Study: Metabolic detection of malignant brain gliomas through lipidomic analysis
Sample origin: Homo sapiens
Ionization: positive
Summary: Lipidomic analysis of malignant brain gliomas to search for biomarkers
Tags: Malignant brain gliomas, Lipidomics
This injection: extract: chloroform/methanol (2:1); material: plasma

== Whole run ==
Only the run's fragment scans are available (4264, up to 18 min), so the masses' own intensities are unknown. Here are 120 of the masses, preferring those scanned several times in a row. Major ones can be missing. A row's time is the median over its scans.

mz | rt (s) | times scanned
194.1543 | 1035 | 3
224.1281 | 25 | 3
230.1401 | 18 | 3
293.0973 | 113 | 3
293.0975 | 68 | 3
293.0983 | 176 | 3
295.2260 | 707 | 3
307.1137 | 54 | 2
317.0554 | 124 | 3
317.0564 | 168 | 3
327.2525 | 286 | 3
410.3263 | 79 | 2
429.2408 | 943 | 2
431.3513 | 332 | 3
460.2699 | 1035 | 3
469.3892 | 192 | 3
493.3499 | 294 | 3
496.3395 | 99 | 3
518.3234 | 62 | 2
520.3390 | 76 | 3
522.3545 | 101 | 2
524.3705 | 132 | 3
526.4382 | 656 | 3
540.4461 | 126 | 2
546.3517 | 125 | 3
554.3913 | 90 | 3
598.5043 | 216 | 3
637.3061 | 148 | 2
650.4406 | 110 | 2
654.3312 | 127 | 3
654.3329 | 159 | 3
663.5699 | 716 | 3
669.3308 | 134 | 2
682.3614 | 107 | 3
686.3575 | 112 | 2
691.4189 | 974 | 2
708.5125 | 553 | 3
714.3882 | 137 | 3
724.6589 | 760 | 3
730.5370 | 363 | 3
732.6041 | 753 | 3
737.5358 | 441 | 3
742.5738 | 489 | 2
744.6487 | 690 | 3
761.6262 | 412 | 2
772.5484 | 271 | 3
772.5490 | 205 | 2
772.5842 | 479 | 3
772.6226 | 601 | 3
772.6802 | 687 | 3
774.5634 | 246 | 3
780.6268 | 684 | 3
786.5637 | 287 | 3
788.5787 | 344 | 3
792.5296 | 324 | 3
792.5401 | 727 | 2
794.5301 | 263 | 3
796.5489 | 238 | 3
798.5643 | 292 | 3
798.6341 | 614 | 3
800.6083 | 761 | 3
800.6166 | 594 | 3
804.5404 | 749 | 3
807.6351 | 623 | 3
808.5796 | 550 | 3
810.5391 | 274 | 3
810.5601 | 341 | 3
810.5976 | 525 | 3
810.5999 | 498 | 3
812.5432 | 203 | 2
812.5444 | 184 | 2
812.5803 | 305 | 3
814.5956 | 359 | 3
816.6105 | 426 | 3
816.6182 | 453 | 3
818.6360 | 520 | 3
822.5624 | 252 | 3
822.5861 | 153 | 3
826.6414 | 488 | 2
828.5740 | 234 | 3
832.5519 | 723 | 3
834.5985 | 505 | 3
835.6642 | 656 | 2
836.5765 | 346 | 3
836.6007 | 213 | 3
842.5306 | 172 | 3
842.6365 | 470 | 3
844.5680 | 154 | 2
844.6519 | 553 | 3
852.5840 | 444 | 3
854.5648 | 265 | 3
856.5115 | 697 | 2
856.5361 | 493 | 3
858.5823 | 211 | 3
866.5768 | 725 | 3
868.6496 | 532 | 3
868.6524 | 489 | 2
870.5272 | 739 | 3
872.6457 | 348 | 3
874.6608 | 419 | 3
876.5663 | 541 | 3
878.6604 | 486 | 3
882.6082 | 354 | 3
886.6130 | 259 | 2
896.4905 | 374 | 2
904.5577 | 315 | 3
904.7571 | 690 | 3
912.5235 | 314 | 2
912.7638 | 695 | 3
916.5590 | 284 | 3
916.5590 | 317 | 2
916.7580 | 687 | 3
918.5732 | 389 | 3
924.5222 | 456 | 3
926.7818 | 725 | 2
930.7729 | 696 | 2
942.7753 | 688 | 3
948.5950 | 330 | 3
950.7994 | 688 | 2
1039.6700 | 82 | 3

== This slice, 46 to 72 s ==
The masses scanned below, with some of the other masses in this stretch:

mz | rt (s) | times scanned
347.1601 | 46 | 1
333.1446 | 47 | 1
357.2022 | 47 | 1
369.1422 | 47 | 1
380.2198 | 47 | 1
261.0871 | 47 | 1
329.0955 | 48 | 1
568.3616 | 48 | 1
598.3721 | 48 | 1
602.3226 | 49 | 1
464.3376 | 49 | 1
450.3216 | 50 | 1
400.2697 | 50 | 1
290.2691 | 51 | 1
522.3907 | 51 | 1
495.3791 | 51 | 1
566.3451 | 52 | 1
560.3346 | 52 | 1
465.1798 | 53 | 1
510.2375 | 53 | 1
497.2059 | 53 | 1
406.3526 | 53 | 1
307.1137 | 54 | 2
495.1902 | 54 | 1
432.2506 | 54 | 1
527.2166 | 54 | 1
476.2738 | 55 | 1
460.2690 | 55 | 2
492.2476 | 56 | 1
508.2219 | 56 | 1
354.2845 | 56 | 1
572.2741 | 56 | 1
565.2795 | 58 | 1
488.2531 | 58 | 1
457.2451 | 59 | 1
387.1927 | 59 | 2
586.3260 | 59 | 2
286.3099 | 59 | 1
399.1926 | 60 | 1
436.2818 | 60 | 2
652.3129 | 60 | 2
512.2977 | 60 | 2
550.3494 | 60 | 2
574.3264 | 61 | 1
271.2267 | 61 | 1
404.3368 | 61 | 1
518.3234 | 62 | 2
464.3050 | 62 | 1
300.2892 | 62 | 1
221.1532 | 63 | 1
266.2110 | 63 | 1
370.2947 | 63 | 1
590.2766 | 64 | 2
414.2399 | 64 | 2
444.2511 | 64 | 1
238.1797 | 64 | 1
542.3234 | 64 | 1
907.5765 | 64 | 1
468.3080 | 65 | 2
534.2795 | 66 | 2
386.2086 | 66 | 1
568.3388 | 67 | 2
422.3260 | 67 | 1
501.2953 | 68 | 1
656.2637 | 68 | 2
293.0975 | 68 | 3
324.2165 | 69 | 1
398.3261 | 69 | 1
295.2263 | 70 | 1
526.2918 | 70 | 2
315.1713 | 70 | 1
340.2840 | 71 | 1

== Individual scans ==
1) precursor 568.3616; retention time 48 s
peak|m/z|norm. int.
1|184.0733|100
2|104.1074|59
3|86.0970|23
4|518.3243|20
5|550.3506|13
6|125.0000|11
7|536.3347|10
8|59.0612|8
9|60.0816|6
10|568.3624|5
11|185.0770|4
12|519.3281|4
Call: Ion C27H55NO9P+, likely [M+H]+ of C27H54NO9P; structure open. Class: Glycerophospholipids.
Possible structures for C27H54NO9P [M+H]+ (probability):
- 0.14 COC(=O)CCCCCCCCCCCCCCCCC(=O)OCC(O)COP(=O)([O-])OCC[N+](C)(C)C (in silico)
- 0.86 something else
Peak assignments:
- 60.0816 C3H10N+
- 86.0970 C5H12N+
- 104.1074 C5H14NO+
- 125.0000 C2H6O4P+
- 518.3243 C26H49NO7P+
- 536.3347 C26H51NO8P+ (loss of CH4O)
- 550.3506 C27H53NO8P+ (loss of H2O)
- 568.3624 precursor

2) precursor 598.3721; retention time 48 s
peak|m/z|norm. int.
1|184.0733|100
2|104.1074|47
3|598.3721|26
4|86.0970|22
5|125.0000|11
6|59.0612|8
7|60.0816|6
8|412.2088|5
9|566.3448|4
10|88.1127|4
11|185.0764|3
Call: Ion C28H57NO10P+, likely [M+H]+ of C28H56NO10P; structure open.
Peak assignments:
- 60.0816 C3H10N+
- 86.0970 C5H12N+
- 104.1074 C5H14NO+
- 125.0000 C2H6O4P+
- 412.2088 C17H35NO8P+ (loss of C11H22O2)
- 566.3448 C27H53NO9P+ (loss of CH4O)
- 598.3721 precursor

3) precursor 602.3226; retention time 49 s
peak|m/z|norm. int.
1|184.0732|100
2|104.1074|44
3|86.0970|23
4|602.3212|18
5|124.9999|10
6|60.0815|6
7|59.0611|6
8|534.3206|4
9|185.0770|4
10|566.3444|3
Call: Fragments with one fitting formula: 104.1074 C5H14NO+, 86.0970 C5H12N+, 60.0815 C3H10N+, 59.0611 C2H7N2+. Commonly read as 104.1074 (choline), though other structures fit. No formula scored well. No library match.

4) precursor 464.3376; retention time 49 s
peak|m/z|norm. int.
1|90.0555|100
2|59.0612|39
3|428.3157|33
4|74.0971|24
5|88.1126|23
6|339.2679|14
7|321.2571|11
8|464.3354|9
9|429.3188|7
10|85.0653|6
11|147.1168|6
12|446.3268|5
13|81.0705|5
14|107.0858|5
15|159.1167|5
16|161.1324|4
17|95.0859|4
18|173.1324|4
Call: [M+H]+ of C27H45NO5; probably Ala-DCA, CC(NC(=O)CCC(C)C1CCC2C3CCC4CC(O)CCC4(C)C3CC(O)C12C)C(=O)O or a near isomer. Class: Steroids and steroid derivatives.
Peak assignments:
- 74.0971 C4H12N+
- 81.0705 C6H9+
- 85.0653 C5H9O+
- 88.1126 C5H14N+
- 90.0555 C3H8NO2+
- 95.0859 C7H11+
- 107.0858 C8H11+
- 147.1168 C11H15+
- 159.1167 C12H15+
- 161.1324 C12H17+
- 173.1324 C13H17+
- 321.2571 C24H33+
- 339.2679 C24H35O+
- 428.3157 C27H42NO3+ (loss of 2 H2O)
- 446.3268 C27H44NO4+ (loss of H2O)
- 464.3354 precursor

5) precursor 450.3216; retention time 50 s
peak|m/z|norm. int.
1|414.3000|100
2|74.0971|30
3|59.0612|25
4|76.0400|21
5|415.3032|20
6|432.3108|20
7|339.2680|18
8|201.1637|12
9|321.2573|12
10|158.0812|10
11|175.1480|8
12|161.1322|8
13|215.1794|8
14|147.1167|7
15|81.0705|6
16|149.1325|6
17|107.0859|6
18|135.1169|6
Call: [M+H]+ of Glycoursodeoxycholic acid (C26H43NO5); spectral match. CC(CCC(=O)NCC(=O)O)C1CCC2C3C(O)CC4CC(O)CCC4(C)C3CCC12C The isomer glycodeoxycholic acid (CC(CCC(=O)NCC(=O)O)C1CCC2C3CCC4CC(O)CCC4(C)C3CC(O)C12C) fits about as well. Belongs to Lipids and lipid-like molecules / Steroids and steroid derivatives.
Peak assignments:
- 76.0400 C2H6NO2+
- 81.0705 C6H9+
- 107.0859 C8H11+
- 135.1169 C10H15+
- 147.1167 C11H15+
- 149.1325 C11H17+
- 158.0812 C7H12NO3+
- 161.1322 C12H17+
- 175.1480 C13H19+
- 201.1637 C15H21+
- 215.1794 C16H23+
- 321.2573 C24H33+
- 339.2680 C24H35O+
- 414.3000 C26H40NO3+ (loss of 2 H2O)
- 432.3108 C26H42NO4+ (loss of H2O)

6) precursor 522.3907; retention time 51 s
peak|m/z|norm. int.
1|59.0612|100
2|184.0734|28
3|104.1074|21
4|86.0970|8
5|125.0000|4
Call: The ion is C27H57NO6P+. Some main peaks are unassigned, so the spectrum may be mixed.

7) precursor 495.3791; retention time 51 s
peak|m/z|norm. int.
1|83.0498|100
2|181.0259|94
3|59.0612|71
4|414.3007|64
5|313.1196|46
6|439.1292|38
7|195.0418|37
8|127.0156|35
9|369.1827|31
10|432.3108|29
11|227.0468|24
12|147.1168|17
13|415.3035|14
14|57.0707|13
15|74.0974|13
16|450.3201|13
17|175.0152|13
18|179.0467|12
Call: Fragments with one fitting formula: 147.1168 C11H15+, 83.0498 C5H7O+, 74.0974 C4H12N+, 59.0612 C2H7N2+, 57.0707 C4H9+. No formula scored well. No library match.

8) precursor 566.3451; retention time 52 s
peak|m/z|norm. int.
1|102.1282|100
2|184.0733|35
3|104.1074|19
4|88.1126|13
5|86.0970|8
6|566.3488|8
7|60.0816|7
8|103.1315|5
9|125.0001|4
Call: A weak lead: PC 19:1;O, C27H52NO9P, [M+H]+.
Peak assignments:
- 60.0816 C3H10N+
- 86.0970 C5H12N+
- 88.1126 C5H14N+
- 102.1282 C6H16N+
- 104.1074 C5H14NO+
- 566.3488 precursor

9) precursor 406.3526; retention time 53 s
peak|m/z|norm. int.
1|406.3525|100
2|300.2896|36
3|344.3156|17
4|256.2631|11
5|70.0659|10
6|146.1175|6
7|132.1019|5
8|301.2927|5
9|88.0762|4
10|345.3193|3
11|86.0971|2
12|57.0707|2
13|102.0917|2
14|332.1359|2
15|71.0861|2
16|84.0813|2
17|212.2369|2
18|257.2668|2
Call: The ion is C22H48NO5+. Class: Organonitrogen compounds.
Peak assignments:
- 57.0707 C4H9+
- 70.0659 C4H8N+
- 71.0861 C5H11+
- 84.0813 C5H10N+
- 86.0971 C5H12N+
- 88.0762 C4H10NO+
- 102.0917 C5H12NO+
- 132.1019 C6H14NO2+
- 146.1175 C7H16NO2+
- 212.2369 C14H30N+ (loss of C8H18O5)
- 256.2631 C16H34NO+ (loss of C6H14O4)
- 300.2896 C18H38NO2+ (loss of C4H10O3)
- 344.3156 C20H42NO3+ (loss of C2H6O2)
- 406.3525 precursor

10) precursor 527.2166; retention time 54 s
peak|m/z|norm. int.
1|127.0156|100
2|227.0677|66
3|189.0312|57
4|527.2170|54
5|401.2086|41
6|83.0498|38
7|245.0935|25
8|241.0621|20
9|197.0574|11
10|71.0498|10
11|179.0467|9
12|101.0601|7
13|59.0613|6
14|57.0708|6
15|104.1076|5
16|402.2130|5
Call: Ion C22H41O10P2+, likely [M+H]+ of C22H40O10P2; structure open.
Possible structures for C22H40O10P2 [M+H]+ (probability):
- 0.13 COP(=O)(OC)OCC(CO)(CO)COP(=O)(OC)Oc1ccc(C(C)(C)C)cc1C(C)(C)C (in silico)
- 0.04 COP(=O)(OC)OCC(CO)(CO)COP(=O)(OC)Oc1c(C(C)(C)C)cccc1C(C)(C)C (in silico)
- 0.83 something else
Peak assignments:
- 57.0708 C4H9+
- 71.0498 C4H7O+
- 83.0498 C5H7O+
- 101.0601 C5H9O2+
- 127.0156 C2H8O4P+
- 179.0467 C6H12O4P+
- 189.0312 C7H10O4P+
- 197.0574 C6H14O5P+
- 227.0677 C7H16O6P+
- 241.0621 C11H14O4P+
- 245.0935 C11H18O4P+
- 401.2086 C20H34O6P+ (loss of C2H7O4P)
- 527.2170 precursor

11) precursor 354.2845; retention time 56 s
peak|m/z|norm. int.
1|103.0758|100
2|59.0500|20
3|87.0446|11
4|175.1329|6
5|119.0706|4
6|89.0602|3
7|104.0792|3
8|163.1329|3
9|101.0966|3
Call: Ion C17H40NO6+, likely [M+NH4]+ of C17H36O6; structure open. Class: Organooxygen compounds.
Possible structures for C17H36O6 [M+NH4]+ (probability):
- 0.42 CCCCOCCOCCOCOCCOCCOCCCC
- 0.58 something else
Peak assignments:
- 59.0500 C3H7O+
- 87.0446 C4H7O2+
- 103.0758 C5H11O2+
- 175.1329 C9H19O3+

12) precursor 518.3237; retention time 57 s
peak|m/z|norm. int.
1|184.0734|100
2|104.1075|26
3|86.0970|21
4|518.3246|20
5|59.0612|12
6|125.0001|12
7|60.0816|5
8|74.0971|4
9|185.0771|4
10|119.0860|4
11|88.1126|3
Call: [M+H]+ of LPC 18:3, C26H48NO7P (rule-based lipid annotation).
Peak assignments:
- 60.0816 C3H10N+
- 74.0971 C4H12N+
- 86.0970 C5H12N+
- 104.1075 C5H14NO+
- 125.0001 C2H6O4P+
- 518.3246 precursor

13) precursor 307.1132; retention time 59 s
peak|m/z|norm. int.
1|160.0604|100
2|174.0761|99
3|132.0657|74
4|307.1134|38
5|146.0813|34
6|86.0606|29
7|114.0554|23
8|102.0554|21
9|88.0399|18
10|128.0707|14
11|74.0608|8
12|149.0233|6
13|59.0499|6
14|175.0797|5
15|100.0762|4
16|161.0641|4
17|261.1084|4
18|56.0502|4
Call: Ion C11H19N2O8+, likely [M+H]+ of C11H18N2O8; structure open. Class: Carboxylic acids and derivatives.
Possible structures for C11H18N2O8 [M+H]+ (probability):
- 0.14 CC(C(=O)O)N(CCN(CC(=O)O)CC(=O)O)CC(=O)O
- 0.04 COC(=O)CN(CCN(CC(=O)O)CC(=O)O)CC(=O)O (in silico)
- 0.03 CC(CN(CC(=O)O)CC(=O)O)N(CC(=O)O)CC(=O)O
- 0.79 something else
Peak assignments:
- 59.0499 C3H7O+
- 74.0608 C3H8NO+
- 86.0606 C4H8NO+
- 88.0399 C3H6NO2+
- 100.0762 C5H10NO+
- 102.0554 C4H8NO2+
- 114.0554 C5H8NO2+ (loss of C6H11NO6)
- 128.0707 C6H10NO2+ (loss of C5H9NO6)
- 132.0657 C5H10NO3+ (loss of C6H9NO5)
- 146.0813 C6H12NO3+ (loss of C5H7NO5)
- 149.0233 C8H5O3+
- 160.0604 C6H10NO4+ (loss of C5H9NO4)
- 174.0761 C7H12NO4+ (loss of C4H7NO4)
- 261.1084 C10H17N2O6+ (loss of CH2O2)
- 307.1134 precursor

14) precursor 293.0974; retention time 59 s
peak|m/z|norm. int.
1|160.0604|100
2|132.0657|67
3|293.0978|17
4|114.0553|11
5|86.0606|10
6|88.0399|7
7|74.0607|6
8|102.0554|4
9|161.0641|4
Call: C10H16N2O8, seen as [M+H]+. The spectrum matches EDTA, C(CN(CC(=O)O)CC(=O)O)N(CC(=O)O)CC(=O)O (MSI level 2). Belongs to Organic acids and derivatives / Carboxylic acids and derivatives.
Peak assignments:
- 74.0607 C3H8NO+
- 86.0606 C4H8NO+
- 88.0399 C3H6NO2+
- 102.0554 C4H8NO2+ (loss of C6H9NO6)
- 114.0553 C5H8NO2+ (loss of C5H9NO6)
- 132.0657 C5H10NO3+ (loss of C5H7NO5)
- 160.0604 C6H10NO4+ from *CCN(CC(=O)O)CC(=O)O
- 293.0978 precursor

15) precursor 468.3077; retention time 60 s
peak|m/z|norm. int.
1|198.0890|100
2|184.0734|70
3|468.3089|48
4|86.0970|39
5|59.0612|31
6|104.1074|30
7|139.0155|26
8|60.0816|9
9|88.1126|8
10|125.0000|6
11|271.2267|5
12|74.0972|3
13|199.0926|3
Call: LPC 14:0, C22H46NO7P, [M+H]+; lysophosphatidylcholine by its class-specific fragments. The spectrum gives chain length, not branching or attachment site.
Peak assignments:
- 60.0816 C3H10N+
- 86.0970 C5H12N+
- 88.1126 C5H14N+
- 104.1074 C5H14NO+
- 125.0000 C2H6O4P+
- 139.0155 C3H8O4P+
- 198.0890 C6H17NO4P+
- 271.2267 C16H31O3+ (loss of C6H16NO4P)
- 468.3089 precursor

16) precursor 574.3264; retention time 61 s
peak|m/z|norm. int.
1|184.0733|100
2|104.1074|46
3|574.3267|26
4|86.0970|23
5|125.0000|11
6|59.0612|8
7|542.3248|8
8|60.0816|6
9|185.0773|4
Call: The ion is C26H54ClNO8P+. Class: Glycerophospholipids.
Possible structures for C26H54ClNO8P [M]+ (probability):
- 0.14 CCCCCCCCC(O)C(Cl)CCCCCCCC(=O)OC(CO)CO[P+]([O-])(O)OCC[N+](C)(C)C
- 0.86 something else
Peak assignments:
- 60.0816 C3H10N+
- 86.0970 C5H12N+
- 104.1074 C5H14NO+
- 574.3267 precursor

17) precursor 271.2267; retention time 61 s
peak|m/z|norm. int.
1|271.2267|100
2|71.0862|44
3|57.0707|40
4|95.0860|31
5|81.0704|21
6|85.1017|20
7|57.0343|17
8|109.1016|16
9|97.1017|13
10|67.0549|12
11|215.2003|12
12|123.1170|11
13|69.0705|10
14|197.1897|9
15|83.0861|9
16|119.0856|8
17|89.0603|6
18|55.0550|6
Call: The ion is C16H31O3+. Class: Glycerolipids.
Peak assignments:
- 55.0550 C4H7+
- 57.0343 C3H5O+
- 57.0707 C4H9+
- 67.0549 C5H7+
- 69.0705 C5H9+
- 71.0862 C5H11+
- 81.0704 C6H9+ (loss of C10H22O3)
- 83.0861 C6H11+ (loss of C10H20O3)
- 85.1017 C6H13+ (loss of C10H18O3)
- 95.0860 C7H11+ (loss of C9H20O3)
- 97.1017 C7H13+ (loss of C9H18O3)
- 109.1016 C8H13+ (loss of C8H18O3)
- 119.0856 C9H11+
- 123.1170 C9H15+ (loss of C7H16O3)
- 197.1897 C13H25O+ (loss of C3H6O2)
- 215.2003 C13H27O2+ (loss of C3H4O)
- 271.2267 precursor

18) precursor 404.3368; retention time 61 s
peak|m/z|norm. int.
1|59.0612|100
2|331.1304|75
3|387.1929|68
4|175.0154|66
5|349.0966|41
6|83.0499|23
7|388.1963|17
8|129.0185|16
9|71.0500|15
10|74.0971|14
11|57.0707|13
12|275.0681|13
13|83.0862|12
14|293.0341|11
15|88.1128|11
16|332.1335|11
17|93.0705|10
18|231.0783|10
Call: Fragments with one fitting formula: 93.0705 C7H9+, 88.1128 C5H14N+, 83.0862 C6H11+, 83.0499 C5H7O+, 74.0971 C4H12N+, 71.0500 C4H7O+, 59.0612 C2H7N2+, 57.0707 C4H9+. No formula scored well. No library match.

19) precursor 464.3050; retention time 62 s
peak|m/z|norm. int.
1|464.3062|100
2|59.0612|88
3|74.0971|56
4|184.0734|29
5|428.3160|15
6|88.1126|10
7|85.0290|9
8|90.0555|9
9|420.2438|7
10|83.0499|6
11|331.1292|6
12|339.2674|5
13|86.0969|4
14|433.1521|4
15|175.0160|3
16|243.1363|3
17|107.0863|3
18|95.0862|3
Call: Fragments with one fitting formula: 90.0555 C3H8NO2+, 88.1126 C5H14N+, 85.0290 C4H5O2+, 83.0499 C5H7O+, 74.0971 C4H12N+, 59.0612 C2H7N2+. No formula scored well. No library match.

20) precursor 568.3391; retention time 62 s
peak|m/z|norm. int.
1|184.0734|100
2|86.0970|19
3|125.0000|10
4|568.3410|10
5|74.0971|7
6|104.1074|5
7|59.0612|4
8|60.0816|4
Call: Level 3: LPC 22:6 | C30H50NO7P | [M+H]+.
Peak assignments:
- 74.0971 C4H12N+
- 86.0970 C5H12N+
- 104.1074 C5H14NO+
- 125.0000 C2H6O4P+
- 568.3410 precursor

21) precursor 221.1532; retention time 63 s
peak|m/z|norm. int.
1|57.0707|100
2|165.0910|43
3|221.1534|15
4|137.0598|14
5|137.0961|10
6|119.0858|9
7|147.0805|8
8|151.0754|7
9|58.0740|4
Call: The ion is C14H21O2+.
Peak assignments:
- 57.0707 C4H9+ (loss of C10H12O2)
- 119.0858 C9H11+ (loss of C5H10O2)
- 137.0598 C8H9O2+ (loss of C6H12)
- 137.0961 C9H13O+ (loss of C5H8O)
- 147.0805 C10H11O+ (loss of C4H10O)
- 151.0754 C9H11O2+ (loss of C5H10)
- 165.0910 C10H13O2+ (loss of C4H8)
- 221.1534 precursor

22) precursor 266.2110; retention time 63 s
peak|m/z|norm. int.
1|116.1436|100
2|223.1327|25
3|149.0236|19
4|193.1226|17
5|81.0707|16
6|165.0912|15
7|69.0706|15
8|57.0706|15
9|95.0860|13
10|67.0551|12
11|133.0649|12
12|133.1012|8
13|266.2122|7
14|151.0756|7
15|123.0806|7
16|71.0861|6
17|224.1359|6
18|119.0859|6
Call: The ion is C16H28NO2+.
Peak assignments:
- 57.0706 C4H9+
- 67.0551 C5H7+ (loss of C11H21NO2)
- 69.0706 C5H9+ (loss of C11H19NO2)
- 71.0861 C5H11+ (loss of C11H17NO2)
- 81.0707 C6H9+ (loss of C10H19NO2)
- 95.0860 C7H11+ (loss of C9H17NO2)
- 119.0859 C9H11+ (loss of C7H17NO2)
- 123.0806 C8H11O+ (loss of C8H17NO)
- 133.0649 C9H9O+
- 133.1012 C10H13+ (loss of C6H15NO2)
- 151.0756 C9H11O2+ (loss of C7H17N)
- 165.0912 C10H13O2+ (loss of C6H15N)
- 193.1226 C12H17O2+ (loss of C4H11N)
- 266.2122 precursor

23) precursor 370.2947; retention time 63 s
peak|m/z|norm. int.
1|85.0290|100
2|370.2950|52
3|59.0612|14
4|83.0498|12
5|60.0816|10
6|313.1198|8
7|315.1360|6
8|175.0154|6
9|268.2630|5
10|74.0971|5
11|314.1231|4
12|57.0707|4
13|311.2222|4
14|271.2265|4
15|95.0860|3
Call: CAR 14:1, C21H39NO4, [M+H]+; acylcarnitine by its class-specific fragments. Double-bond position and branching are not determined.
Peak assignments:
- 57.0707 C4H9+
- 60.0816 C3H10N+
- 74.0971 C4H12N+
- 83.0498 C5H7O+
- 85.0290 C4H5O2+
- 268.2630 C17H34NO+ (loss of C4H6O3)
- 370.2950 precursor

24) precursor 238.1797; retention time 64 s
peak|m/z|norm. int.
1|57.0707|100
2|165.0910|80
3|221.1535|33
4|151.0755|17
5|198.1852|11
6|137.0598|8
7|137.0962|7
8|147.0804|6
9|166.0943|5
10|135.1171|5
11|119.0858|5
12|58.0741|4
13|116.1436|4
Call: Tentatively 2,6-Di-tert-butyl-1,4-benzoquinone, CC(C)(C)C1=CC(=O)C=C(C(C)(C)C)C1=O (C14H20O2, [M+NH4]+).
Possible structures for C14H20O2 [M+NH4]+ (probability):
- 0.61 2,6-Di-tert-butyl-1,4-benzoquinone, CC(C)(C)C1=CC(=O)C=C(C(C)(C)C)C1=O
- 0.12 CC(C)(C)C1=CC(=O)C(C(C)(C)C)=CC1=O
- 0.27 something else
Peak assignments:
- 57.0707 C4H9+ (loss of C10H15NO2)
- 119.0858 C9H11+ (loss of C5H13NO2)
- 135.1171 C10H15+ (loss of C4H9NO2)
- 137.0598 C8H9O2+ (loss of C6H15N)
- 137.0962 C9H13O+ (loss of C5H11NO)
- 151.0755 C9H11O2+ (loss of C5H13N)
- 165.0910 C10H13O2+ (loss of C4H11N)
- 221.1535 C14H21O2+ (loss of NH3)

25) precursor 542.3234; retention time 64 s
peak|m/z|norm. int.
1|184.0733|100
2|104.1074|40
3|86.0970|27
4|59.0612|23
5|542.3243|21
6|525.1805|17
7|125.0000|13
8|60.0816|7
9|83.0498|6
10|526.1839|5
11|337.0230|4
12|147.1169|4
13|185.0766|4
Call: LPC 20:5, C28H48NO7P, [M+H]+; lysophosphatidylcholine by its class-specific fragments.
Peak assignments:
- 60.0816 C3H10N+
- 83.0498 C5H7O+
- 86.0970 C5H12N+
- 104.1074 C5H14NO+
- 125.0000 C2H6O4P+
- 147.1169 C11H15+
- 542.3243 precursor

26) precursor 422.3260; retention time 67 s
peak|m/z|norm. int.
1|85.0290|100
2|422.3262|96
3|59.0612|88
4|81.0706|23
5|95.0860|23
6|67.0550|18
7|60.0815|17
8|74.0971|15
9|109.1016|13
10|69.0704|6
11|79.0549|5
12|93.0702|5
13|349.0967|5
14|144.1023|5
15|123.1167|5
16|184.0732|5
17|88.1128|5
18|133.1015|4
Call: The ion is C25H44NO4+. Class: Fatty Acyls.
Peak assignments:
- 60.0815 C3H10N+
- 67.0550 C5H7+
- 69.0704 C5H9+
- 74.0971 C4H12N+
- 79.0549 C6H7+
- 81.0706 C6H9+
- 85.0290 C4H5O2+
- 88.1128 C5H14N+
- 93.0702 C7H9+
- 95.0860 C7H11+
- 109.1016 C8H13+
- 123.1167 C9H15+
- 133.1015 C10H13+
- 144.1023 C7H14NO2+
- 422.3262 precursor

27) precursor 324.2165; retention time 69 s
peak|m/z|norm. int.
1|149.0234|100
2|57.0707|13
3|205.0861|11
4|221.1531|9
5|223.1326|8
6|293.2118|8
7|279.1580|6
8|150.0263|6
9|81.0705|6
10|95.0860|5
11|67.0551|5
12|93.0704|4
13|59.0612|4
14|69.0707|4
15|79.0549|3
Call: Ion C18H30NO4+, likely [M+NH4]+ of C18H26O4; structure open. Class: Benzene and substituted derivatives.
Peak assignments:
- 57.0707 C4H9+
- 67.0551 C5H7+
- 81.0705 C6H9+
- 93.0704 C7H9+
- 95.0860 C7H11+
- 149.0234 C8H5O3+
- 221.1531 C14H21O2+ (loss of C4H9NO2)
- 223.1326 C13H19O3+ (loss of C5H11NO)

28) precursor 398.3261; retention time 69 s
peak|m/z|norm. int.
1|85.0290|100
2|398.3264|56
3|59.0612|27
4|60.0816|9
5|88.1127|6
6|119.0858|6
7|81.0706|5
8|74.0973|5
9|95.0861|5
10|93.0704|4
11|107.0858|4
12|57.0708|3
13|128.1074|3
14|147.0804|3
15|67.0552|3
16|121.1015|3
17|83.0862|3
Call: acylcarnitine; CAR 16:1; C23H43NO4; [M+H]+.
Peak assignments:
- 60.0816 C3H10N+
- 74.0973 C4H12N+
- 81.0706 C6H9+
- 85.0290 C4H5O2+
- 88.1127 C5H14N+
- 93.0704 C7H9+
- 95.0861 C7H11+
- 107.0858 C8H11+
- 119.0858 C9H11+
- 398.3264 precursor

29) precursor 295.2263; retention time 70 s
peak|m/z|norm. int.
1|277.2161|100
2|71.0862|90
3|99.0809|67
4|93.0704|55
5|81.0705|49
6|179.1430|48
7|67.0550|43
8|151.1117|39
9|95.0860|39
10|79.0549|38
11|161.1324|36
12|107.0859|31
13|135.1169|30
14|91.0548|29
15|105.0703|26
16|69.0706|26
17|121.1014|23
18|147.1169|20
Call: The ion is C18H31O3+. Class: Fatty Acyls.
Peak assignments:
- 67.0550 C5H7+
- 69.0706 C5H9+
- 71.0862 C5H11+
- 79.0549 C6H7+
- 81.0705 C6H9+
- 91.0548 C7H7+
- 93.0704 C7H9+
- 95.0860 C7H11+
- 99.0809 C6H11O+ (loss of C12H20O2)
- 105.0703 C8H9+ (loss of C10H22O3)
- 107.0859 C8H11+ (loss of C10H20O3)
- 121.1014 C9H13+ (loss of C9H18O3)
- 135.1169 C10H15+ (loss of C8H16O3)
- 147.1169 C11H15+ (loss of C7H16O3)
- 151.1117 C10H15O+ (loss of C8H16O2)
- 161.1324 C12H17+ (loss of C6H14O3)
- 179.1430 C12H19O+ (loss of C6H12O2)
- 277.2161 C18H29O2+ (loss of H2O)

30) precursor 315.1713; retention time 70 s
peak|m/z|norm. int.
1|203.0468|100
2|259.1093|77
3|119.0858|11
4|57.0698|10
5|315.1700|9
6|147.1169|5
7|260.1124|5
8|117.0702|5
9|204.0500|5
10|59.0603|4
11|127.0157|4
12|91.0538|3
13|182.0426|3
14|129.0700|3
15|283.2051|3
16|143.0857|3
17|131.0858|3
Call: Ion C16H28O4P+, likely [M+H]+ of C16H27O4P; structure open. Class: Organic phosphoric acids and derivatives.
Possible structures for C16H27O4P [M+H]+ (probability):
- 0.19 COP(=O)(OC)Oc1ccc(C(C)(C)C)cc1C(C)(C)C (in silico)
- 0.81 something else
Peak assignments:
- 57.0698 C4H9+
- 117.0702 C9H9+
- 119.0858 C9H11+ (loss of C7H17O4P)
- 147.1169 C11H15+ (loss of C5H13O4P)
- 203.0468 C8H12O4P+ (loss of C8H16)
- 259.1093 C12H20O4P+ (loss of C4H8)
- 315.1700 precursor

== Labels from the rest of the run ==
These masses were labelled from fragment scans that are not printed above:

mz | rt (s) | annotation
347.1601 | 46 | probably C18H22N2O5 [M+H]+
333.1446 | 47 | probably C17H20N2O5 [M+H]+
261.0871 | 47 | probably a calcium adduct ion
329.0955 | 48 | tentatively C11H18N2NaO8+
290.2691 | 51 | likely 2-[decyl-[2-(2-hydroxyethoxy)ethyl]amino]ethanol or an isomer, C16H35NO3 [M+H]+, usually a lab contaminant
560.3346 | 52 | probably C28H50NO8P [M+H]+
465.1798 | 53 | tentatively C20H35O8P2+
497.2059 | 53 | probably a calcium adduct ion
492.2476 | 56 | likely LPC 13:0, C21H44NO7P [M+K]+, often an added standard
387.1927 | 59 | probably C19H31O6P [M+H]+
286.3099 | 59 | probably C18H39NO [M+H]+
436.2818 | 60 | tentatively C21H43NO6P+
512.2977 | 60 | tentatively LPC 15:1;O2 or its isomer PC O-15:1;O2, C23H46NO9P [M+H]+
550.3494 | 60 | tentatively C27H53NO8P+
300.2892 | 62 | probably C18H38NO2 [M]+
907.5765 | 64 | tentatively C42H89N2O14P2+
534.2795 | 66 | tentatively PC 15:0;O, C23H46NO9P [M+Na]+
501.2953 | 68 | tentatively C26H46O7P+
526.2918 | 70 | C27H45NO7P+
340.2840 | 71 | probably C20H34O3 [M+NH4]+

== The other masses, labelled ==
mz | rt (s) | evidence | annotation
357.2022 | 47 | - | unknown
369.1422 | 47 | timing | probably [M+Na]+ of the molecule that gives 347.1601 (C18H22N2O5)
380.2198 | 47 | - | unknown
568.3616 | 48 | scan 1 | probably C27H54NO9P [M+H]+
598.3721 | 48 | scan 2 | probably C28H56NO10P [M+H]+
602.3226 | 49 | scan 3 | unknown
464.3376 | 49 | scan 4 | likely Ala-DCA or an isomer, C27H45NO5 [M+H]+
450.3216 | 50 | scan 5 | putatively Glycoursodeoxycholic acid or an isomer, C26H43NO5 [M+H]+
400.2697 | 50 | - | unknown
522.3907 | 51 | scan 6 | probably C27H57NO6P+ (the spectrum may be mixed)
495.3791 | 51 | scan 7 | unknown
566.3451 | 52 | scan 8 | tentatively PC 19:1;O, C27H52NO9P [M+H]+
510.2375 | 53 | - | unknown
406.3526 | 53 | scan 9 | C22H48NO5+
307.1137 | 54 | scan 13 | probably C11H18N2O8 [M+H]+
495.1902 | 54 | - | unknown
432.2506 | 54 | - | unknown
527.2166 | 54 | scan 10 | probably C22H40O10P2 [M+H]+
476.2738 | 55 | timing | probably [M+Na]+ of the molecule that gives 492.2476 (likely LPC 13:0), often an added standard
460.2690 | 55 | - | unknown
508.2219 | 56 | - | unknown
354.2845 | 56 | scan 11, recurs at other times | probably C17H36O6 [M+NH4]+ (perhaps background, or a peak's tail)
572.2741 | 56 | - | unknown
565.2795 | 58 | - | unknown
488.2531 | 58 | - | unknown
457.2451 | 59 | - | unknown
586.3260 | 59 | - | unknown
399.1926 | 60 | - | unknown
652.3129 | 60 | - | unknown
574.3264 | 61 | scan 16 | C26H54ClNO8P+
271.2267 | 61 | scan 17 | C16H31O3+
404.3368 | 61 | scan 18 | unknown
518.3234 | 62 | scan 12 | LPC 18:3, C26H48NO7P [M+H]+
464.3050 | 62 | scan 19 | unknown
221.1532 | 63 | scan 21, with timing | probably [M+H]+ of the molecule that gives 238.1797 (tentatively 2,6-Di-tert-butyl-1,4-benzoquinone), usually a lab contaminant
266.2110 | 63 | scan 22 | C16H28NO2+
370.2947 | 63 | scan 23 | CAR 14:1, C21H39NO4 [M+H]+
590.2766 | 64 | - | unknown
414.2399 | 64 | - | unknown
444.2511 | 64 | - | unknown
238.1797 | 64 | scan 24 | tentatively 2,6-Di-tert-butyl-1,4-benzoquinone, C14H20O2 [M+NH4]+, usually a lab contaminant
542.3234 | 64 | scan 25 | LPC 20:5, C28H48NO7P [M+H]+
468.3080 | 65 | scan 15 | LPC 14:0, C22H46NO7P [M+H]+
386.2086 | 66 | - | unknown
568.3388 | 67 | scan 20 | LPC 22:6, C30H50NO7P [M+H]+
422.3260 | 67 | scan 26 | C25H44NO4+
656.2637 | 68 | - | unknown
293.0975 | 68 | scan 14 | putatively EDTA, C10H16N2O8 [M+H]+, usually a lab contaminant
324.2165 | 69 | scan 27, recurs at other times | probably C18H26O4 [M+NH4]+ (perhaps background, or a peak's tail)
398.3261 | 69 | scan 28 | CAR 16:1, C23H43NO4 [M+H]+
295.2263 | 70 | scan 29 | C18H31O3+
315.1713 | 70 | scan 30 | probably C16H27O4P [M+H]+

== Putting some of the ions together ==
- At 46 s, 2 masses probably come from one molecule, C18H22N2O5: 347.1601 [M+H]+ and 369.1422 [M+Na]+.
- At 56 s, 2 masses probably come from one molecule, likely LPC 13:0 (C21H44NO7P), often an added standard: 492.2476 [M+K]+ and 476.2738 [M+Na]+.
- At 64 s, 2 masses probably come from one molecule, tentatively 2,6-Di-tert-butyl-1,4-benzoquinone (C14H20O2), usually a lab contaminant: 238.1797 [M+NH4]+ and 221.1532 [M+H]+.